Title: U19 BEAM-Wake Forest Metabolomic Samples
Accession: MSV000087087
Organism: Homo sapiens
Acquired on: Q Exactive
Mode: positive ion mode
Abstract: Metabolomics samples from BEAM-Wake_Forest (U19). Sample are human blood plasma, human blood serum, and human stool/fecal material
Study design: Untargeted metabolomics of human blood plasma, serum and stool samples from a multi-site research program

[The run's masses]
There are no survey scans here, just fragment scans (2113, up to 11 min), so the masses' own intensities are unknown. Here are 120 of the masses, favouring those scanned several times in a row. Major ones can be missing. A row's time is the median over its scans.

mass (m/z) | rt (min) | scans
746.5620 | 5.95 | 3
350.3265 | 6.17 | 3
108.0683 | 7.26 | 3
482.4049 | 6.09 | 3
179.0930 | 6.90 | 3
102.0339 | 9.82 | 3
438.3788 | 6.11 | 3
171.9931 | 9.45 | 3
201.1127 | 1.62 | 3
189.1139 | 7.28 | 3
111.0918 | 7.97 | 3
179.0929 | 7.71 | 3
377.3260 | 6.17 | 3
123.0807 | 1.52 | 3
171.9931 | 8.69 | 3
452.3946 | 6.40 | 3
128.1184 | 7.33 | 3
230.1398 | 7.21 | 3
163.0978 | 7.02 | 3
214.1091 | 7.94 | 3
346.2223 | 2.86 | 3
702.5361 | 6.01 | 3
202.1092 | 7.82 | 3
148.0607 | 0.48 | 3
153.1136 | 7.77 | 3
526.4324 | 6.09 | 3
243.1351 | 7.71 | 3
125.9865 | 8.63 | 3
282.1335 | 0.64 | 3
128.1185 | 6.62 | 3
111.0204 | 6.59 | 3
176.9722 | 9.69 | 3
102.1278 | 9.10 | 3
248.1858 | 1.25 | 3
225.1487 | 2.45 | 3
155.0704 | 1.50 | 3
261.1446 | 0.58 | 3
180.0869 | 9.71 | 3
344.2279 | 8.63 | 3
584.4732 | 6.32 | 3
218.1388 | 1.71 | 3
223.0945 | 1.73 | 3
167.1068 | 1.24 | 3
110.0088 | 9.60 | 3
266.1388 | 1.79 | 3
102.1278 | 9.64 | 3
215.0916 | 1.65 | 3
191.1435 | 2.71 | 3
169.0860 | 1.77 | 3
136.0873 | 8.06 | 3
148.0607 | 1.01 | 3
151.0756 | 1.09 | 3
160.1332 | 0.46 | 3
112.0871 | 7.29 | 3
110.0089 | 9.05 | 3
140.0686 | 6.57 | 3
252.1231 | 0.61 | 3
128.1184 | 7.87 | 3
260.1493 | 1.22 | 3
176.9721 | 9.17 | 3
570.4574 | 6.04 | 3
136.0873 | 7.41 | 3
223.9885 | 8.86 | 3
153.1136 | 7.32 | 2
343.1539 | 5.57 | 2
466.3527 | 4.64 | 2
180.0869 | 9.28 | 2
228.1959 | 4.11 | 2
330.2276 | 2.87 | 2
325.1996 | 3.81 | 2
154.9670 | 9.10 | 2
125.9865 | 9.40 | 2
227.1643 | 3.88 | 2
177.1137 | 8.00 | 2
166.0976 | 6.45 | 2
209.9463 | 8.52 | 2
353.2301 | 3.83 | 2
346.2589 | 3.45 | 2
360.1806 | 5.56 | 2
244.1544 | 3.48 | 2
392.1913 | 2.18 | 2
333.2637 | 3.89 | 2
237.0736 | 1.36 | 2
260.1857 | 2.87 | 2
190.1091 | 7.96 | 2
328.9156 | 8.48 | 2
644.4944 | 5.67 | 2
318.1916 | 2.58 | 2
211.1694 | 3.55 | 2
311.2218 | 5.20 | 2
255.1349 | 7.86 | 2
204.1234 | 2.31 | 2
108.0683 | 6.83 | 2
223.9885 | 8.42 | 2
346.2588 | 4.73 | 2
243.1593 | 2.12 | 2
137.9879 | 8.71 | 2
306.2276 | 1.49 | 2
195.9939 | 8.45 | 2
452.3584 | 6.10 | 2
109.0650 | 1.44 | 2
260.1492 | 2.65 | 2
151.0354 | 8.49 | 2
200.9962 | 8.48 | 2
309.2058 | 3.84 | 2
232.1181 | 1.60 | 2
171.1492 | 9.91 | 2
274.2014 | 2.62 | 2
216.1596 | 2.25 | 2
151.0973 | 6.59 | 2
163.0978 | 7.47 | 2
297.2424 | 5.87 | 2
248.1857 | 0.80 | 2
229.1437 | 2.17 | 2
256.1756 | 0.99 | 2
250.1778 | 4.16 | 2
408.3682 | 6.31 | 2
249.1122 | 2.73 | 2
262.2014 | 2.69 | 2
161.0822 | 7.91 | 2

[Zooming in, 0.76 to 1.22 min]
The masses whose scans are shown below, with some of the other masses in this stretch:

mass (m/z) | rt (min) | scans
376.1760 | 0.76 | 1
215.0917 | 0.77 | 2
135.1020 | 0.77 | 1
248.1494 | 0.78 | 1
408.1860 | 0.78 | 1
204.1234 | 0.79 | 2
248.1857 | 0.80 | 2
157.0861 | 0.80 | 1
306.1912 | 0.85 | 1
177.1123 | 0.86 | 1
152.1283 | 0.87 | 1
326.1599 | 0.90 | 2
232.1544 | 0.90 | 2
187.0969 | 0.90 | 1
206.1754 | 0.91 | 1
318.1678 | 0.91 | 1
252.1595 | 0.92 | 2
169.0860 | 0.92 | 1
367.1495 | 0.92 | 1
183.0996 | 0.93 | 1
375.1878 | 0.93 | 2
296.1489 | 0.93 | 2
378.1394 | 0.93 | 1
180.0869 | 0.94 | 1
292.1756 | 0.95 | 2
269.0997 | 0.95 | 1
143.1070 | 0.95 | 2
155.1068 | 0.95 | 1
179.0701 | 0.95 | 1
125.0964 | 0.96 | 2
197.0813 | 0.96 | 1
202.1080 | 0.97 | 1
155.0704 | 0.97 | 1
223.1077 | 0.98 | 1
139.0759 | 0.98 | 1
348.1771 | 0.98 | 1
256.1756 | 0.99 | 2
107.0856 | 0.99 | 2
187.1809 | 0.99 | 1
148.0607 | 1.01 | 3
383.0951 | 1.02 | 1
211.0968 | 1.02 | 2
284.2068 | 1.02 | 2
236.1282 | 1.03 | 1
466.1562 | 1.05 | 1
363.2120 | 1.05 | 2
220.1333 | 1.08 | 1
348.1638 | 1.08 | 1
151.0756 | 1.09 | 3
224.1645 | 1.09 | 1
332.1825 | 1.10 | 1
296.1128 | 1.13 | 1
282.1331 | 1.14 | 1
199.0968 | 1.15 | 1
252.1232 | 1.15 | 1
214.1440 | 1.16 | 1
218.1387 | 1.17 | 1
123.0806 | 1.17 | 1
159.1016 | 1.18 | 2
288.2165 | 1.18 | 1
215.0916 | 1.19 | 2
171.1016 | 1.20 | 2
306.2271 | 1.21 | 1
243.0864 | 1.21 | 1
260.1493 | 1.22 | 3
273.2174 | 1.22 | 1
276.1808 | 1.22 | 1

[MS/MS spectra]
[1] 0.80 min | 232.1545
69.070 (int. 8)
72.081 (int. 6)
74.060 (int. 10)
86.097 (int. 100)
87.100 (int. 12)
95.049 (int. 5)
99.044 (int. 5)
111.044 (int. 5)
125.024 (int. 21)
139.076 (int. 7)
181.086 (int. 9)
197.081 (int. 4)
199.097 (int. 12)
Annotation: Ion formula C11H22NO4+; adduct and structure open. Class: Carboxylic acids and derivatives.
Peak assignments: 139.076 = C8H11O2+ | 125.024 = C6H5O3+ | 111.044 = C6H7O2+ | 99.044 = C5H7O2+ | 95.049 = C6H7O+ | 86.097 = C5H12N+ | 74.060 = C3H8NO+ | 72.081 = C4H10N+ | 69.070 = C5H9+

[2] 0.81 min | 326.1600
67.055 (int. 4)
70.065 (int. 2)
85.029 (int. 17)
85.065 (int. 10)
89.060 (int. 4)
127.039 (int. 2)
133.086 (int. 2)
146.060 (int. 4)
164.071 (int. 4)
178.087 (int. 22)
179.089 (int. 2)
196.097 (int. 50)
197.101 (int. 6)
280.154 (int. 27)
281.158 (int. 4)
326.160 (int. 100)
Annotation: Likely formula C16H23NO6 ([M+H]+, ion C16H24NO6+).
Peak assignments: 326.160 = C16H24NO6+ precursor | 280.154 = C15H22NO4+ (loss of CH2O2) | 196.097 = C10H14NO3+ | 178.087 = C10H12NO2+ | 164.071 = C9H10NO2+ | 146.060 = C9H8NO+ | 133.086 = C6H13O3+ | 127.039 = C6H7O3+ | 89.060 = C4H9O2+ | 85.065 = C5H9O+ | 85.029 = C4H5O2+ | 70.065 = C4H8N+ | 67.055 = C5H7+

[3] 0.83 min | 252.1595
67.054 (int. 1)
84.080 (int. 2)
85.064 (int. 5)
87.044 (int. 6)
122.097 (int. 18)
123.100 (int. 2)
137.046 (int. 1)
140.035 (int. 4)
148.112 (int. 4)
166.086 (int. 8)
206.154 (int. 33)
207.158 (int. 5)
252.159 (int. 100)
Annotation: Ion formula C14H22NO3+; adduct and structure open.
Peak assignments: 252.159 = C14H22NO3+ precursor | 206.154 = C13H20NO+ (loss of CH2O2) | 166.086 = C9H12NO2+ (loss of C5H10O) | 148.112 = C10H14N+ | 140.035 = C6H6NO3+ | 122.097 = C8H12N+ | 87.044 = C4H7O2+ | 85.064 = C5H9O+ | 84.080 = C5H10N+ | 67.054 = C5H7+

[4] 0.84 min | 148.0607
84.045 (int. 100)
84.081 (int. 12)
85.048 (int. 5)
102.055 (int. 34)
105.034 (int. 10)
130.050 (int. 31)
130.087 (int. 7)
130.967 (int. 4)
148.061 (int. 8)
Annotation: [M+H]+ of glutamic acid (C5H9NO4); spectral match. NC(CCC(=O)O)C(=O)O.
Peak assignments: 148.061 = C5H10NO4+ precursor | 130.050 = C5H8NO3+ (loss of H2O) | 102.055 = C4H8NO2+ (loss of CH2O2) | 84.045 = C4H6NO+ (loss of CH2O2 + H2O)

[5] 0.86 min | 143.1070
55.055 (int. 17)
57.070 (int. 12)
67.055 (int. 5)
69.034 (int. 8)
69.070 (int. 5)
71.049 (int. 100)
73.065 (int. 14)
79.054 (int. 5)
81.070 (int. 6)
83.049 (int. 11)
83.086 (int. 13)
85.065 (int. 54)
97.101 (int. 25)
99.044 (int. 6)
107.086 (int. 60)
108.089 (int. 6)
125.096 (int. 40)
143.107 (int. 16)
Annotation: Ion formula C8H15O2+; adduct and structure open.
Peak assignments: 143.107 = C8H15O2+ precursor | 125.096 = C8H13O+ (loss of H2O) | 107.086 = C8H11+ (loss of 2 H2O) | 99.044 = C5H7O2+ (loss of C3H8) | 97.101 = C7H13+ (loss of CH2O2) | 85.065 = C5H9O+ (loss of C3H6O) | 83.086 = C6H11+ (loss of C2H4O2) | 83.049 = C5H7O+ (loss of C3H8O) | 81.070 = C6H9+ (loss of C2H6O2) | 79.054 = C6H7+ | 73.065 = C4H9O+ (loss of C4H6O) | 71.049 = C4H7O+ (loss of C4H8O) | 69.070 = C5H9+ (loss of C3H6O2) | 69.034 = C4H5O+ (loss of C4H10O) | 67.055 = C5H7+ (loss of C3H8O2) | 57.070 = C4H9+ (loss of C4H6O2) | 55.055 = C4H7+ (loss of C4H8O2)

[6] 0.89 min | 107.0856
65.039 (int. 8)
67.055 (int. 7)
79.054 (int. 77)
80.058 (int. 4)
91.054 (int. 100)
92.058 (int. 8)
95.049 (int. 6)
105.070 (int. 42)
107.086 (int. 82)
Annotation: Ion formula C8H11+; adduct and structure open.
Peak assignments: 107.086 = C8H11+ precursor | 91.054 = C7H7+ (loss of CH4) | 79.054 = C6H7+ (loss of C2H4) | 67.055 = C5H7+ (loss of C3H4) | 65.039 = C5H5+ (loss of C3H6)

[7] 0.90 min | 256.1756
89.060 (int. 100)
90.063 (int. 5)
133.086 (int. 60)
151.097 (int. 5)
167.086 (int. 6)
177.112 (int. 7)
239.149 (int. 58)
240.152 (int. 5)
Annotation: pentaethylene glycol, OCCOCCOCCOCCOCCO; C10H22O6, [M+NH4]+. No standard was run.
Candidates for C10H22O6 [M+NH4]+, with the chance of each: 0.91 pentaethylene glycol, OCCOCCOCCOCCOCCO | 0.09 something else
Peak assignments: 239.149 = C10H23O6+ (loss of NH3) | 177.112 = C8H17O4+ from *CCOCCOCCOCCO | 151.097 = C6H15O4+ from *OCCOCCOCCO | 133.086 = C6H13O3+ from *CCOCCOCCO | 89.060 = C4H9O2+ from *CCOCCO

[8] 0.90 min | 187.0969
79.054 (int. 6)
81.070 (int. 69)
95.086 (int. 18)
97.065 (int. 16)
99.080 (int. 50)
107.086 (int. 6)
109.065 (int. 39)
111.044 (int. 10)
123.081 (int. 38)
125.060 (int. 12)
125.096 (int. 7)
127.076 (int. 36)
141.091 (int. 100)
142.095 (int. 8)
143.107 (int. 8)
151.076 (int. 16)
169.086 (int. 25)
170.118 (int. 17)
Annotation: Ion formula C9H15O4+; adduct and structure open.
Peak assignments: 169.086 = C9H13O3+ (loss of H2O) | 151.076 = C9H11O2+ (loss of 2 H2O) | 143.107 = C8H15O2+ (loss of CO2) | 141.091 = C8H13O2+ (loss of CH2O2) | 127.076 = C7H11O2+ (loss of C2H4O2) | 125.096 = C8H13O+ (loss of CH2O3) | 125.060 = C7H9O2+ (loss of C2H6O2) | 123.081 = C8H11O+ (loss of CH2O2 + H2O) | 111.044 = C6H7O2+ (loss of C3H8O2) | 109.065 = C7H9O+ (loss of C2H6O3) | 107.086 = C8H11+ (loss of CH4O4) | 99.080 = C6H11O+ (loss of C3H4O3) | 97.065 = C6H9O+ (loss of C3H6O3) | 95.086 = C7H11+ (loss of C2H4O4) | 81.070 = C6H9+ | 79.054 = C6H7+

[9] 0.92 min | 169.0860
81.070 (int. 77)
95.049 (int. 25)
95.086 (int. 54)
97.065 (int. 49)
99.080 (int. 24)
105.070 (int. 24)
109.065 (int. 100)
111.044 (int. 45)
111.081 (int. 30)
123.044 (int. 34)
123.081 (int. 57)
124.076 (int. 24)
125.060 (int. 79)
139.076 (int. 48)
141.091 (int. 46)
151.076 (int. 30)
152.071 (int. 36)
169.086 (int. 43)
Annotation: Ion formula C9H13O3+; adduct and structure open.
Peak assignments: 169.086 = C9H13O3+ precursor | 151.076 = C9H11O2+ (loss of H2O) | 141.091 = C8H13O2+ (loss of CO) | 139.076 = C8H11O2+ (loss of CH2O) | 125.060 = C7H9O2+ (loss of C2H4O) | 123.081 = C8H11O+ (loss of CH2O2) | 123.044 = C7H7O2+ (loss of C2H6O) | 111.081 = C7H11O+ (loss of C2H2O2) | 111.044 = C6H7O2+ (loss of C3H6O) | 109.065 = C7H9O+ (loss of C2H4O2) | 105.070 = C8H9+ (loss of CH2O2 + H2O) | 99.080 = C6H11O+ (loss of C3H2O2) | 97.065 = C6H9O+ (loss of C3H4O2) | 95.086 = C7H11+ (loss of C2H2O3) | 95.049 = C6H7O+ (loss of C3H6O2) | 81.070 = C6H9+ (loss of C3H4O3)

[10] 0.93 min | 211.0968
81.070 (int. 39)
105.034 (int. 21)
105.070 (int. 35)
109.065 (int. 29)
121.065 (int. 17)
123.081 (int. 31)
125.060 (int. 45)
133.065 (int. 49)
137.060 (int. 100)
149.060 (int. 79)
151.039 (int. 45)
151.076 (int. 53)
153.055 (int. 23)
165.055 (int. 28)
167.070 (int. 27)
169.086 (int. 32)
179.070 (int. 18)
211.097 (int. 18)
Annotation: Ion formula C11H15O4+; adduct and structure open.
Peak assignments: 211.097 = C11H15O4+ precursor | 179.070 = C10H11O3+ (loss of CH4O) | 169.086 = C9H13O3+ (loss of C2H2O) | 167.070 = C9H11O3+ (loss of C2H4O) | 165.055 = C9H9O3+ (loss of C2H6O) | 153.055 = C8H9O3+ (loss of C3H6O) | 151.076 = C9H11O2+ (loss of C2H4O2) | 151.039 = C8H7O3+ (loss of C3H8O) | 149.060 = C9H9O2+ (loss of C2H6O2) | 137.060 = C8H9O2+ (loss of C3H6O2) | 133.065 = C9H9O+ (loss of C2H6O3) | 125.060 = C7H9O2+ (loss of C4H6O2) | 123.081 = C8H11O+ (loss of C3H4O3) | 121.065 = C8H9O+ (loss of C3H6O3) | 109.065 = C7H9O+ | 105.070 = C8H9+ | 105.034 = C7H5O+ | 81.070 = C6H9+

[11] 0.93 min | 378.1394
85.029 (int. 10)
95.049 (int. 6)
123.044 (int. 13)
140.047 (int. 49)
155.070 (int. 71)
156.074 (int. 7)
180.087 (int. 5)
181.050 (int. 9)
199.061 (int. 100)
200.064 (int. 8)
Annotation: [M+NH4]+ of C15H20O10: Glucosyringic acid, COc1cc(C(=O)O)cc(OC)c1OC1OC(CO)C(O)C(O)C1O, or an isomer much like it. Class: Tannins.
Candidates for C15H20O10 [M+NH4]+, with the chance of each: 0.40 Glucosyringic acid, COc1cc(C(=O)O)cc(OC)c1OC1OC(CO)C(O)C(O)C1O | 0.12 Benzoic acid + 1O, 2MeO, O-Hex, COc1cc(C(=O)OC2OC(CO)C(O)C(O)C2O)cc(OC)c1O | 0.48 something else
Peak assignments: 199.061 = C9H11O5+ | 181.050 = C9H9O4+ | 180.087 = C6H14NO5+ | 155.070 = C8H11O3+ | 140.047 = C7H8O3+• | 123.044 = C7H7O2+ | 95.049 = C6H7O+ | 85.029 = C4H5O2+

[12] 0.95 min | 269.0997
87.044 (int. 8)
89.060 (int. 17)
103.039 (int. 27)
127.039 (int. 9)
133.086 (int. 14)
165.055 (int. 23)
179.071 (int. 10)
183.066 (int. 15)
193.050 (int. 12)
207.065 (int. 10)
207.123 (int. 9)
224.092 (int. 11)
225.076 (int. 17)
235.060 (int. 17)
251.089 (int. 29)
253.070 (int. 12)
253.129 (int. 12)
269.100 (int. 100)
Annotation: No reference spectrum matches. Formula: undetermined. Mass differences fit H2O to 251.089. Small ions: 133.086 C6H13O3+, 127.039 C6H7O3+, 103.039 C4H7O3+, 89.060 C4H9O2+, 87.044 C4H7O2+. Commonly read as 133.086 (polyethylene glycol unit), 89.060 (polyethylene glycol unit), though other structures fit.

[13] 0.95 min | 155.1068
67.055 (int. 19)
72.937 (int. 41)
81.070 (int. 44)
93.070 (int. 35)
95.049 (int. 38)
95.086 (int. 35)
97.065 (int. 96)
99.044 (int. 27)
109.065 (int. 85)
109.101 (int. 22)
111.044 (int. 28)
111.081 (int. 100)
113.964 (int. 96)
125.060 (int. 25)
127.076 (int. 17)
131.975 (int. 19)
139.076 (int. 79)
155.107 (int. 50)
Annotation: Likely formula C9H14O2 ([M+H]+, ion C9H15O2+).
Candidates for C9H14O2 [M+H]+, with the chance of each: 0.06 4-methyloct-3-ene-2,7-dione, CC(=O)C=C(C)CCC(C)=O | 0.06 3-methyloct-3-ene-2,7-dione, CC(=O)CCC=C(C)C(C)=O | 0.88 something else
Peak assignments: 155.107 = C9H15O2+ precursor | 139.076 = C8H11O2+ (loss of CH4) | 127.076 = C7H11O2+ (loss of C2H4) | 125.060 = C7H9O2+ (loss of C2H6) | 111.081 = C7H11O+ (loss of C2H4O) | 111.044 = C6H7O2+ (loss of C3H8) | 109.101 = C8H13+ (loss of CH2O2) | 109.065 = C7H9O+ (loss of C2H6O) | 99.044 = C5H7O2+ (loss of C4H8) | 97.065 = C6H9O+ (loss of C3H6O) | 95.086 = C7H11+ (loss of C2H4O2) | 95.049 = C6H7O+ (loss of C3H8O) | 93.070 = C7H9+ (loss of C2H6O2) | 81.070 = C6H9+ (loss of C3H6O2) | 67.055 = C5H7+ (loss of C4H8O2)

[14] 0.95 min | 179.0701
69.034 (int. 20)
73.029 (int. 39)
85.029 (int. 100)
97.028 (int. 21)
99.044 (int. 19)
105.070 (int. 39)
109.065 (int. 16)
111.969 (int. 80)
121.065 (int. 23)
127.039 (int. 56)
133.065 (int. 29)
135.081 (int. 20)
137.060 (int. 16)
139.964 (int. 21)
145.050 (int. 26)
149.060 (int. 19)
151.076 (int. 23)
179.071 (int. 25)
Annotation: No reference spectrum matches. Formula: undetermined. Mass differences fit CO to 151.076, CO2 to 135.081, CH2O2 to 133.065, C2H2O3 to 105.070. Small ions: 151.076 C9H11O2+, 137.060 C8H9O2+, 135.081 C9H11O+, 127.039 C6H7O3+, 121.065 C8H9O+, 109.065 C7H9O+, 105.070 C8H9+, 99.044 C5H7O2+, 97.028 C5H5O2+, 85.029 C4H5O2+, 73.029 C3H5O2+, 69.034 C4H5O+.

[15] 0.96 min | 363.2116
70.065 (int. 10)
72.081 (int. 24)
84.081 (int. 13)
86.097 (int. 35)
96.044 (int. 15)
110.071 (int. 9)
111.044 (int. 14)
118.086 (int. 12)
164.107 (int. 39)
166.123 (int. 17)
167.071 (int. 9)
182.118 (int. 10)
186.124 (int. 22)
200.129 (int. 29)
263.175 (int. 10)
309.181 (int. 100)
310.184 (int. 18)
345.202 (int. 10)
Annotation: Likely formula C16H30N2O7 ([M+H]+, ion C16H31N2O7+).
Peak assignments: 345.202 = C16H29N2O6+ (loss of H2O) | 309.181 = C16H25N2O4+ (loss of 3 H2O) | 263.175 = C15H23N2O2+ | 200.129 = C10H18NO3+ | 182.118 = C10H16NO2+ | 167.071 = C9H11O3+ | 166.123 = C10H16NO+ | 164.107 = C10H14NO+ | 118.086 = C5H12NO2+ | 111.044 = C6H7O2+ | 96.044 = C5H6NO+ | 86.097 = C5H12N+ | 84.081 = C5H10N+ | 72.081 = C4H10N+ | 70.065 = C4H8N+

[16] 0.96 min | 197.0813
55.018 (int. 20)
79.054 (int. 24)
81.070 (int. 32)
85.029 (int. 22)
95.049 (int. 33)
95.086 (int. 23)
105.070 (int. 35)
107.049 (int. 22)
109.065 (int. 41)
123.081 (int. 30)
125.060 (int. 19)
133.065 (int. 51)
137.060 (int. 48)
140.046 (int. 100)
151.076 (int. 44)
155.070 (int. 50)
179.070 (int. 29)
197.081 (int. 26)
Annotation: Ion formula C10H13O4+; adduct and structure open.
Candidates for C10H12O4 [M+H]+, with the chance of each: 0.14 Cantharidin, CC12C(=O)OC(=O)C1(C)C1CCC2O1 | 0.86 something else
Peak assignments: 197.081 = C10H13O4+ precursor | 179.070 = C10H11O3+ (loss of H2O) | 155.070 = C8H11O3+ (loss of C2H2O) | 151.076 = C9H11O2+ (loss of CH2O2) | 140.046 = C7H8O3+• | 137.060 = C8H9O2+ (loss of C2H4O2) | 133.065 = C9H9O+ (loss of CH2O2 + H2O) | 125.060 = C7H9O2+ (loss of C3H4O2) | 123.081 = C8H11O+ (loss of C2H2O3) | 109.065 = C7H9O+ (loss of C3H4O3) | 107.049 = C7H7O+ (loss of C3H6O3) | 105.070 = C8H9+ (loss of C2H4O4) | 95.086 = C7H11+ | 95.049 = C6H7O+ | 85.029 = C4H5O2+ | 81.070 = C6H9+ | 79.054 = C6H7+ | 55.018 = C3H3O+

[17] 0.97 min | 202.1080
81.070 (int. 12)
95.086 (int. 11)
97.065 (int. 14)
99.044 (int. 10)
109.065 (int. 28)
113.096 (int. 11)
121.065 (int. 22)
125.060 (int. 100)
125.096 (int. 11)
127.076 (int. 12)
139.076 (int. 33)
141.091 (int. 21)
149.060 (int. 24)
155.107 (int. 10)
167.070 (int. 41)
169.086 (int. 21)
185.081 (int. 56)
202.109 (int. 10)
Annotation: Ion formula C9H16NO4+; adduct and structure open.
Peak assignments: 202.109 = C9H16NO4+ precursor | 185.081 = C9H13O4+ (loss of NH3) | 167.070 = C9H11O3+ (loss of H2O + NH3) | 149.060 = C9H9O2+ (loss of 2 H2O + NH3) | 141.091 = C8H13O2+ (loss of CH3NO2) | 139.076 = C8H11O2+ (loss of CH5NO2) | 127.076 = C7H11O2+ (loss of C2H5NO2) | 125.096 = C8H13O+ (loss of CH3NO3) | 125.060 = C7H9O2+ (loss of C2H7NO2) | 121.065 = C8H9O+ | 113.096 = C7H13O+ (loss of C2H3NO3) | 109.065 = C7H9O+ (loss of C2H7NO3) | 99.044 = C5H7O2+ | 97.065 = C6H9O+ | 95.086 = C7H11+ | 81.070 = C6H9+

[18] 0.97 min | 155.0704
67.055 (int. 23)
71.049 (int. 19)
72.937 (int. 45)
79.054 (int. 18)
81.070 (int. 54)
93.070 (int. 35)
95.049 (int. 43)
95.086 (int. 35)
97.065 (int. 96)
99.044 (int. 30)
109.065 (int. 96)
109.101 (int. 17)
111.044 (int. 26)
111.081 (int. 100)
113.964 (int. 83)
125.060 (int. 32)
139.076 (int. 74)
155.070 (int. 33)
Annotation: Ion formula C8H11O3+; adduct and structure open.
Peak assignments: 155.070 = C8H11O3+ precursor | 125.060 = C7H9O2+ (loss of CH2O) | 111.081 = C7H11O+ (loss of CO2) | 111.044 = C6H7O2+ (loss of C2H4O) | 109.065 = C7H9O+ (loss of CH2O2) | 99.044 = C5H7O2+ (loss of C3H4O) | 97.065 = C6H9O+ (loss of C2H2O2) | 95.049 = C6H7O+ (loss of C2H4O2) | 93.070 = C7H9+ (loss of CH2O3) | 81.070 = C6H9+ (loss of C2H2O3) | 79.054 = C6H7+ (loss of C2H4O3) | 71.049 = C4H7O+ (loss of C4H4O2) | 67.055 = C5H7+ (loss of C3H4O3)

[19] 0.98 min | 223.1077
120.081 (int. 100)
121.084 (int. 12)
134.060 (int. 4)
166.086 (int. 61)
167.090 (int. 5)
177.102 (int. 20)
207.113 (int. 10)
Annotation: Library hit: Glycyl-L-phenylalanine; C11H14N2O3; [M+H]+; c1ccccc1CC(NC(=O)CN)C(=O)O.
Peak assignments: 177.102 = C10H13N2O+ (loss of CH2O2) | 166.086 = C9H12NO2+ from *NC(Cc1ccccc1)C(=O)O | 120.081 = C8H10N+ phenylalanine immonium

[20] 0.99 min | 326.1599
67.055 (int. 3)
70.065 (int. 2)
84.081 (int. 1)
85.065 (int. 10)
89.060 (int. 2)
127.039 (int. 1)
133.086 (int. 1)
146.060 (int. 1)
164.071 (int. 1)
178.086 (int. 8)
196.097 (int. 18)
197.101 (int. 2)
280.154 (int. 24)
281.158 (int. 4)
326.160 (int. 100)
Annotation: Likely formula C16H23NO6 ([M+H]+, ion C16H24NO6+).
Peak assignments: 326.160 = C16H24NO6+ precursor | 280.154 = C15H22NO4+ (loss of CH2O2) | 196.097 = C10H14NO3+ | 178.086 = C10H12NO2+ | 164.071 = C9H10NO2+ | 146.060 = C9H8NO+ | 133.086 = C6H13O3+ | 127.039 = C6H7O3+ | 89.060 = C4H9O2+ | 85.065 = C5H9O+ | 84.081 = C5H10N+ | 70.065 = C4H8N+ | 67.055 = C5H7+

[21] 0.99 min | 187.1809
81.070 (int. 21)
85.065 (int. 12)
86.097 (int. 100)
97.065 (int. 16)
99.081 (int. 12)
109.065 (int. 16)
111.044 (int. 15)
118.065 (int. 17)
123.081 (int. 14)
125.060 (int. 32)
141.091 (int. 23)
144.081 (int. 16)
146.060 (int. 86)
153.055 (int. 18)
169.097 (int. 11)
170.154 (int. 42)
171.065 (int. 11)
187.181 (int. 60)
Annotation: Ion formula C10H23N2O+; adduct and structure open. This scan alone may not settle the call.

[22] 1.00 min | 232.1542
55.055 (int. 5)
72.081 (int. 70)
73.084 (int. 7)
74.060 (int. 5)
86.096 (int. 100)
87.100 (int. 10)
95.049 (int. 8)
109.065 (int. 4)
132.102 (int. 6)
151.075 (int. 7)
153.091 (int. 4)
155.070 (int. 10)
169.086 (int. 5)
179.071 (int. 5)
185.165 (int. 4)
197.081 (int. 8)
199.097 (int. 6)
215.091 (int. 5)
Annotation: Ion formula C11H22NO4+; adduct and structure open.
Peak assignments: 169.086 = C9H13O3+ | 155.070 = C8H11O3+ | 153.091 = C9H13O2+ | 151.075 = C9H11O2+ | 132.102 = C6H14NO2+ | 109.065 = C7H9O+ | 95.049 = C6H7O+ | 86.096 = C5H12N+ | 74.060 = C3H8NO+ | 72.081 = C4H10N+ | 55.055 = C4H7+

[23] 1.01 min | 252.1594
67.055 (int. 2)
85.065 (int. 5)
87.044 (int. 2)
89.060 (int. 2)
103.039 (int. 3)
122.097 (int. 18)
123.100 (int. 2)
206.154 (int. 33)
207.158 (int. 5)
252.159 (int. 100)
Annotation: Ion formula C14H22NO3+; adduct and structure open.
Peak assignments: 252.159 = C14H22NO3+ precursor | 206.154 = C13H20NO+ (loss of CH2O2) | 122.097 = C8H12N+ | 103.039 = C4H7O3+ | 87.044 = C4H7O2+ | 85.065 = C5H9O+ | 67.055 = C5H7+

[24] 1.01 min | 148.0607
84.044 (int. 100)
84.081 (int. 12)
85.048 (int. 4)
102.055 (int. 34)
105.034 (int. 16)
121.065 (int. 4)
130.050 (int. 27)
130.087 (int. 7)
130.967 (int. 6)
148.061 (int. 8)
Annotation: C5H9NO4, [M+H]+: glutamic acid or an isomer (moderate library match). NC(CCC(=O)O)C(=O)O.
Peak assignments: 148.061 = C5H10NO4+ precursor | 130.050 = C5H8NO3+ (loss of H2O) | 102.055 = C4H8NO2+ (loss of CH2O2) | 84.044 = C4H6NO+ (loss of CH2O2 + H2O)

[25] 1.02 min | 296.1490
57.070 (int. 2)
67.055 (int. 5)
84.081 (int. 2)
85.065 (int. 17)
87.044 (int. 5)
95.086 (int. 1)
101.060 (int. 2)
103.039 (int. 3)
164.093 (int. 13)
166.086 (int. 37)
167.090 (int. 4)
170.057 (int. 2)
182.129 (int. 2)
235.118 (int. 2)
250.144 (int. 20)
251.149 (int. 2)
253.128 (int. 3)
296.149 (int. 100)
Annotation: Best ion formula, uncertain: C15H22NO5+. This scan alone may not settle the call.
Peak assignments: 296.149 = C15H22NO5+ precursor | 250.144 = C14H20NO3+ (loss of CH2O2) | 166.086 = C9H12NO2+ | 103.039 = C4H7O3+ | 101.060 = C5H9O2+ | 95.086 = C7H11+ | 87.044 = C4H7O2+ | 85.065 = C5H9O+ | 84.081 = C5H10N+ | 67.055 = C5H7+ | 57.070 = C4H9+

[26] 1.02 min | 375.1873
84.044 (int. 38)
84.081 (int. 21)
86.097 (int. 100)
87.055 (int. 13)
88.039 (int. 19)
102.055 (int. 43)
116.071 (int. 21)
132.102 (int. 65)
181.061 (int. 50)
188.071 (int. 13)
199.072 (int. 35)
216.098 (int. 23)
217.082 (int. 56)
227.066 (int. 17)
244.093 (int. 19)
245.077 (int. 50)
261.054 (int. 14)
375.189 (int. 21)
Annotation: Likely formula C15H26N4O7 ([M+H]+, ion C15H27N4O7+).
Candidates for C15H26N4O7 [M+H]+, with the chance of each: 0.09 Asn-Glu-Ile, CCC(C)C(NC(=O)C(CCC(=O)O)NC(=O)C(N)CC(N)=O)C(=O)O | 0.06 Asn-Glu-Leu, CC(C)CC(NC(=O)C(CCC(=O)O)NC(=O)C(N)CC(N)=O)C(=O)O | 0.85 something else
Peak assignments: 375.189 = C15H27N4O7+ precursor | 245.077 = C9H13N2O6+ | 244.093 = C9H14N3O5+ | 227.066 = C9H11N2O5+ | 217.082 = C8H13N2O5+ | 216.098 = C8H14N3O4+ | 199.072 = C8H11N2O4+ | 188.071 = C11H10NO2+ | 181.061 = C8H9N2O3+ | 132.102 = C6H14NO2+ | 116.071 = C5H10NO2+ | 102.055 = C4H8NO2+ | 88.039 = C3H6NO2+ | 87.055 = C3H7N2O+ | 86.097 = C5H12N+ | 84.081 = C5H10N+ | 84.044 = C4H6NO+

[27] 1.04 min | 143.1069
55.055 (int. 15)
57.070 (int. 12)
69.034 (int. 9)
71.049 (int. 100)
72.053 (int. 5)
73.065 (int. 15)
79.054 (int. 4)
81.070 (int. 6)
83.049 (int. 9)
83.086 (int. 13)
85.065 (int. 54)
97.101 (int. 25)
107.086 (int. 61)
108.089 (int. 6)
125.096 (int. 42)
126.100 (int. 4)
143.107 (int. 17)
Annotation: Ion formula C8H15O2+; adduct and structure open.
Peak assignments: 143.107 = C8H15O2+ precursor | 125.096 = C8H13O+ (loss of H2O) | 107.086 = C8H11+ (loss of 2 H2O) | 97.101 = C7H13+ (loss of CH2O2) | 85.065 = C5H9O+ (loss of C3H6O) | 83.086 = C6H11+ (loss of C2H4O2) | 83.049 = C5H7O+ (loss of C3H8O) | 81.070 = C6H9+ (loss of C2H6O2) | 79.054 = C6H7+ | 73.065 = C4H9O+ (loss of C4H6O) | 71.049 = C4H7O+ (loss of C4H8O) | 69.034 = C4H5O+ (loss of C4H10O) | 57.070 = C4H9+ (loss of C4H6O2) | 55.055 = C4H7+ (loss of C4H8O2)

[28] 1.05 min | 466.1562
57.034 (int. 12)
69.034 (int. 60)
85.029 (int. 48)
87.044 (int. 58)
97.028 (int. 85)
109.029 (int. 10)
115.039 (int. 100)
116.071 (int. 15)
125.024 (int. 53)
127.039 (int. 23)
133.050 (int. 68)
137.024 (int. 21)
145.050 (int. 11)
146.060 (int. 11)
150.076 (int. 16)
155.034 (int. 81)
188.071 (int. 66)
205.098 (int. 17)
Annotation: Ion formula C18H28NO13+; adduct and structure open.
Peak assignments: 188.071 = C11H10NO2+ | 155.034 = C7H7O4+ | 150.076 = C5H12NO4+ | 145.050 = C6H9O4+ | 137.024 = C7H5O3+ | 133.050 = C5H9O4+ | 127.039 = C6H7O3+ | 125.024 = C6H5O3+ | 115.039 = C5H7O3+ | 109.029 = C6H5O2+ | 97.028 = C5H5O2+ | 87.044 = C4H7O2+ | 85.029 = C4H5O2+ | 69.034 = C4H5O+ | 57.034 = C3H5O+

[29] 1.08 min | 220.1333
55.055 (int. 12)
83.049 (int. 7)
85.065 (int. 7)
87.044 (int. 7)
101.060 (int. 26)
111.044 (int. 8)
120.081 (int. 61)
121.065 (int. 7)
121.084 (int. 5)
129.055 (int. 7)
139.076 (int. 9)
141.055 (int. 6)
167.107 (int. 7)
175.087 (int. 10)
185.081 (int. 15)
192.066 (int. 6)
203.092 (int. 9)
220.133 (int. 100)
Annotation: Ion formula C13H18NO2+; adduct and structure open.
Peak assignments: 220.133 = C13H18NO2+ precursor | 167.107 = C10H15O2+ (loss of C3H3N) | 139.076 = C8H11O2+ (loss of C5H7N) | 121.065 = C8H9O+ (loss of C5H9NO) | 120.081 = C8H10N+ | 111.044 = C6H7O2+ | 101.060 = C5H9O2+ | 87.044 = C4H7O2+ | 85.065 = C5H9O+ | 83.049 = C5H7O+ | 55.055 = C4H7+

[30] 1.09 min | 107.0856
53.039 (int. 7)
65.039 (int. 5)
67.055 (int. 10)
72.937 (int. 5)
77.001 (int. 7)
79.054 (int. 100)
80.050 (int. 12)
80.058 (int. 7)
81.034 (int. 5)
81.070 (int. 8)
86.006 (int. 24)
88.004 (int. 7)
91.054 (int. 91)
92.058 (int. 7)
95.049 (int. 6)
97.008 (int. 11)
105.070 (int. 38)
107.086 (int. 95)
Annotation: Ion formula C8H11+; adduct and structure open.
Peak assignments: 107.086 = C8H11+ precursor | 91.054 = C7H7+ (loss of CH4) | 81.070 = C6H9+ (loss of C2H2) | 79.054 = C6H7+ (loss of C2H4) | 67.055 = C5H7+ (loss of C3H4) | 65.039 = C5H5+ (loss of C3H6) | 53.039 = C4H5+ (loss of C4H6)

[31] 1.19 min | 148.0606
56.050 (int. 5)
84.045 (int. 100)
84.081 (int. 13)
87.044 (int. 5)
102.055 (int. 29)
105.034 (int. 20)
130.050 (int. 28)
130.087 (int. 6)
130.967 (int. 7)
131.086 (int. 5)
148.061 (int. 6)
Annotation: Level 3: C5H9NO4 | [M+H]+ | glutamic acid or isomer | NC(CCC(=O)O)C(=O)O.
Peak assignments: 148.061 = C5H10NO4+ precursor | 130.050 = C5H8NO3+ (loss of H2O) | 102.055 = C4H8NO2+ (loss of CH2O2) | 84.045 = C4H6NO+ (loss of CH2O2 + H2O) | 56.050 = C3H6N+ (loss of C2H4O4)

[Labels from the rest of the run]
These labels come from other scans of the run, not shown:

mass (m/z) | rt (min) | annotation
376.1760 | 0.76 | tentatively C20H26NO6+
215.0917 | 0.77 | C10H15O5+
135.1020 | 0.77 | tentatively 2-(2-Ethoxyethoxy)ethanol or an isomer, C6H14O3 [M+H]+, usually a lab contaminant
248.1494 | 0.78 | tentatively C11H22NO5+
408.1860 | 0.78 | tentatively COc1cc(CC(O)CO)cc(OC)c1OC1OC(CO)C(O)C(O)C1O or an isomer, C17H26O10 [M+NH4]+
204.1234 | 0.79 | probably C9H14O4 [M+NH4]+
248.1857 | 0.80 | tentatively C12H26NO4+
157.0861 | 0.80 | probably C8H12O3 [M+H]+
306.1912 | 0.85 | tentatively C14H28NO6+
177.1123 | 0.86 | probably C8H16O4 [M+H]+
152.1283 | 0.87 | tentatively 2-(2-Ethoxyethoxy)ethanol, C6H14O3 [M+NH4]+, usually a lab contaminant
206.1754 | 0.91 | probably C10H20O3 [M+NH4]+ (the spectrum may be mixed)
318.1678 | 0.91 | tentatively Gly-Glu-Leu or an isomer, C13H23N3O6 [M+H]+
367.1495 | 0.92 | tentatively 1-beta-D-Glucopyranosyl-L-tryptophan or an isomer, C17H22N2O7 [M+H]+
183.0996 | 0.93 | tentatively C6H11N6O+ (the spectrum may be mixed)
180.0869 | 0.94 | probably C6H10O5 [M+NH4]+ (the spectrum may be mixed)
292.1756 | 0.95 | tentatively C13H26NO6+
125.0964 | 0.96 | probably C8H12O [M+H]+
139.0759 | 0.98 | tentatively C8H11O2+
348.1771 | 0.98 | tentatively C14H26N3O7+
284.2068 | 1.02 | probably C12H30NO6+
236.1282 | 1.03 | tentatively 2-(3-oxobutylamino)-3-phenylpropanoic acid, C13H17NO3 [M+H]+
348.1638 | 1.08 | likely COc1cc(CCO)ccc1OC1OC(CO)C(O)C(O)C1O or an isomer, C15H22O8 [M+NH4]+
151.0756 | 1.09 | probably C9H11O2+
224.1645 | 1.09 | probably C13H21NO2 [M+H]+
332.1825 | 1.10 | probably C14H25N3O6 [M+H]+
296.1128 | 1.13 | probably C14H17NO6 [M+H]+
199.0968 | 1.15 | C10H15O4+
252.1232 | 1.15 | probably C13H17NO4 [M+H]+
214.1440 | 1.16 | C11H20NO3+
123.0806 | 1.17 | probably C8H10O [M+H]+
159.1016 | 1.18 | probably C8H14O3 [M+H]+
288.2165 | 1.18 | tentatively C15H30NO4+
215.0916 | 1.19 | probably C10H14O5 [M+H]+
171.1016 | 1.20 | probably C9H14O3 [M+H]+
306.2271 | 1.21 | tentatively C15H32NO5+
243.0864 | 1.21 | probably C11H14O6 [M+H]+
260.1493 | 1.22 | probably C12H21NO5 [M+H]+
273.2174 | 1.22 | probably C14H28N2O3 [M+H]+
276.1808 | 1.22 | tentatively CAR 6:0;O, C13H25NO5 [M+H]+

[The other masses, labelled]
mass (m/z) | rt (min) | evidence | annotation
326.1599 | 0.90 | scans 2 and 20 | probably C16H23NO6 [M+H]+
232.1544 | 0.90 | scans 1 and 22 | C11H22NO4+
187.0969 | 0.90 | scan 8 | C9H15O4+
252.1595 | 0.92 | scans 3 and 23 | C14H22NO3+
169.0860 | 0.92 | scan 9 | C9H13O3+
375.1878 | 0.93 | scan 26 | probably C15H26N4O7 [M+H]+
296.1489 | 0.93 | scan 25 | tentatively C15H22NO5+
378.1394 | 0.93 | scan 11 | Glucosyringic acid or an isomer, C15H20O10 [M+NH4]+
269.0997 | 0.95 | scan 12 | unknown
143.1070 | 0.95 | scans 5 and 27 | C8H15O2+
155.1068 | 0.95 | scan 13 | probably C9H14O2 [M+H]+
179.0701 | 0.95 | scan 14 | unknown
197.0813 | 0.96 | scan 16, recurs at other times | C10H13O4+ (perhaps background, or a peak's tail)
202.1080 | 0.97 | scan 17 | C9H16NO4+
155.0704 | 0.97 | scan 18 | C8H11O3+
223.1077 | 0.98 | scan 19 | putatively Glycyl-L-phenylalanine, C11H14N2O3 [M+H]+
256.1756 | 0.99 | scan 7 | pentaethylene glycol, C10H22O6 [M+NH4]+, usually a lab contaminant
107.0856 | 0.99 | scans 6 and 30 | C8H11+
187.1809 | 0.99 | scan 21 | probably C10H23N2O+
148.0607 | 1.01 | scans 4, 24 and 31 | putatively glutamic acid, C5H9NO4 [M+H]+
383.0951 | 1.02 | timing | probably [M+Na]+ of the molecule that gives 378.1394 (Glucosyringic acid or an isomer)
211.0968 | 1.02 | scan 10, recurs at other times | C11H15O4+ (perhaps background, or a peak's tail)
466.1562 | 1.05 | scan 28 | C18H28NO13+
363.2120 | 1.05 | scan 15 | probably C16H30N2O7 [M+H]+
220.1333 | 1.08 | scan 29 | C13H18NO2+
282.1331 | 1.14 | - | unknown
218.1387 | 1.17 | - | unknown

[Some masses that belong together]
- At 0.93 min, 2 masses probably come from one molecule, Glucosyringic acid or an isomer (C15H20O10): 378.1394 [M+NH4]+ and 383.0951 [M+Na]+.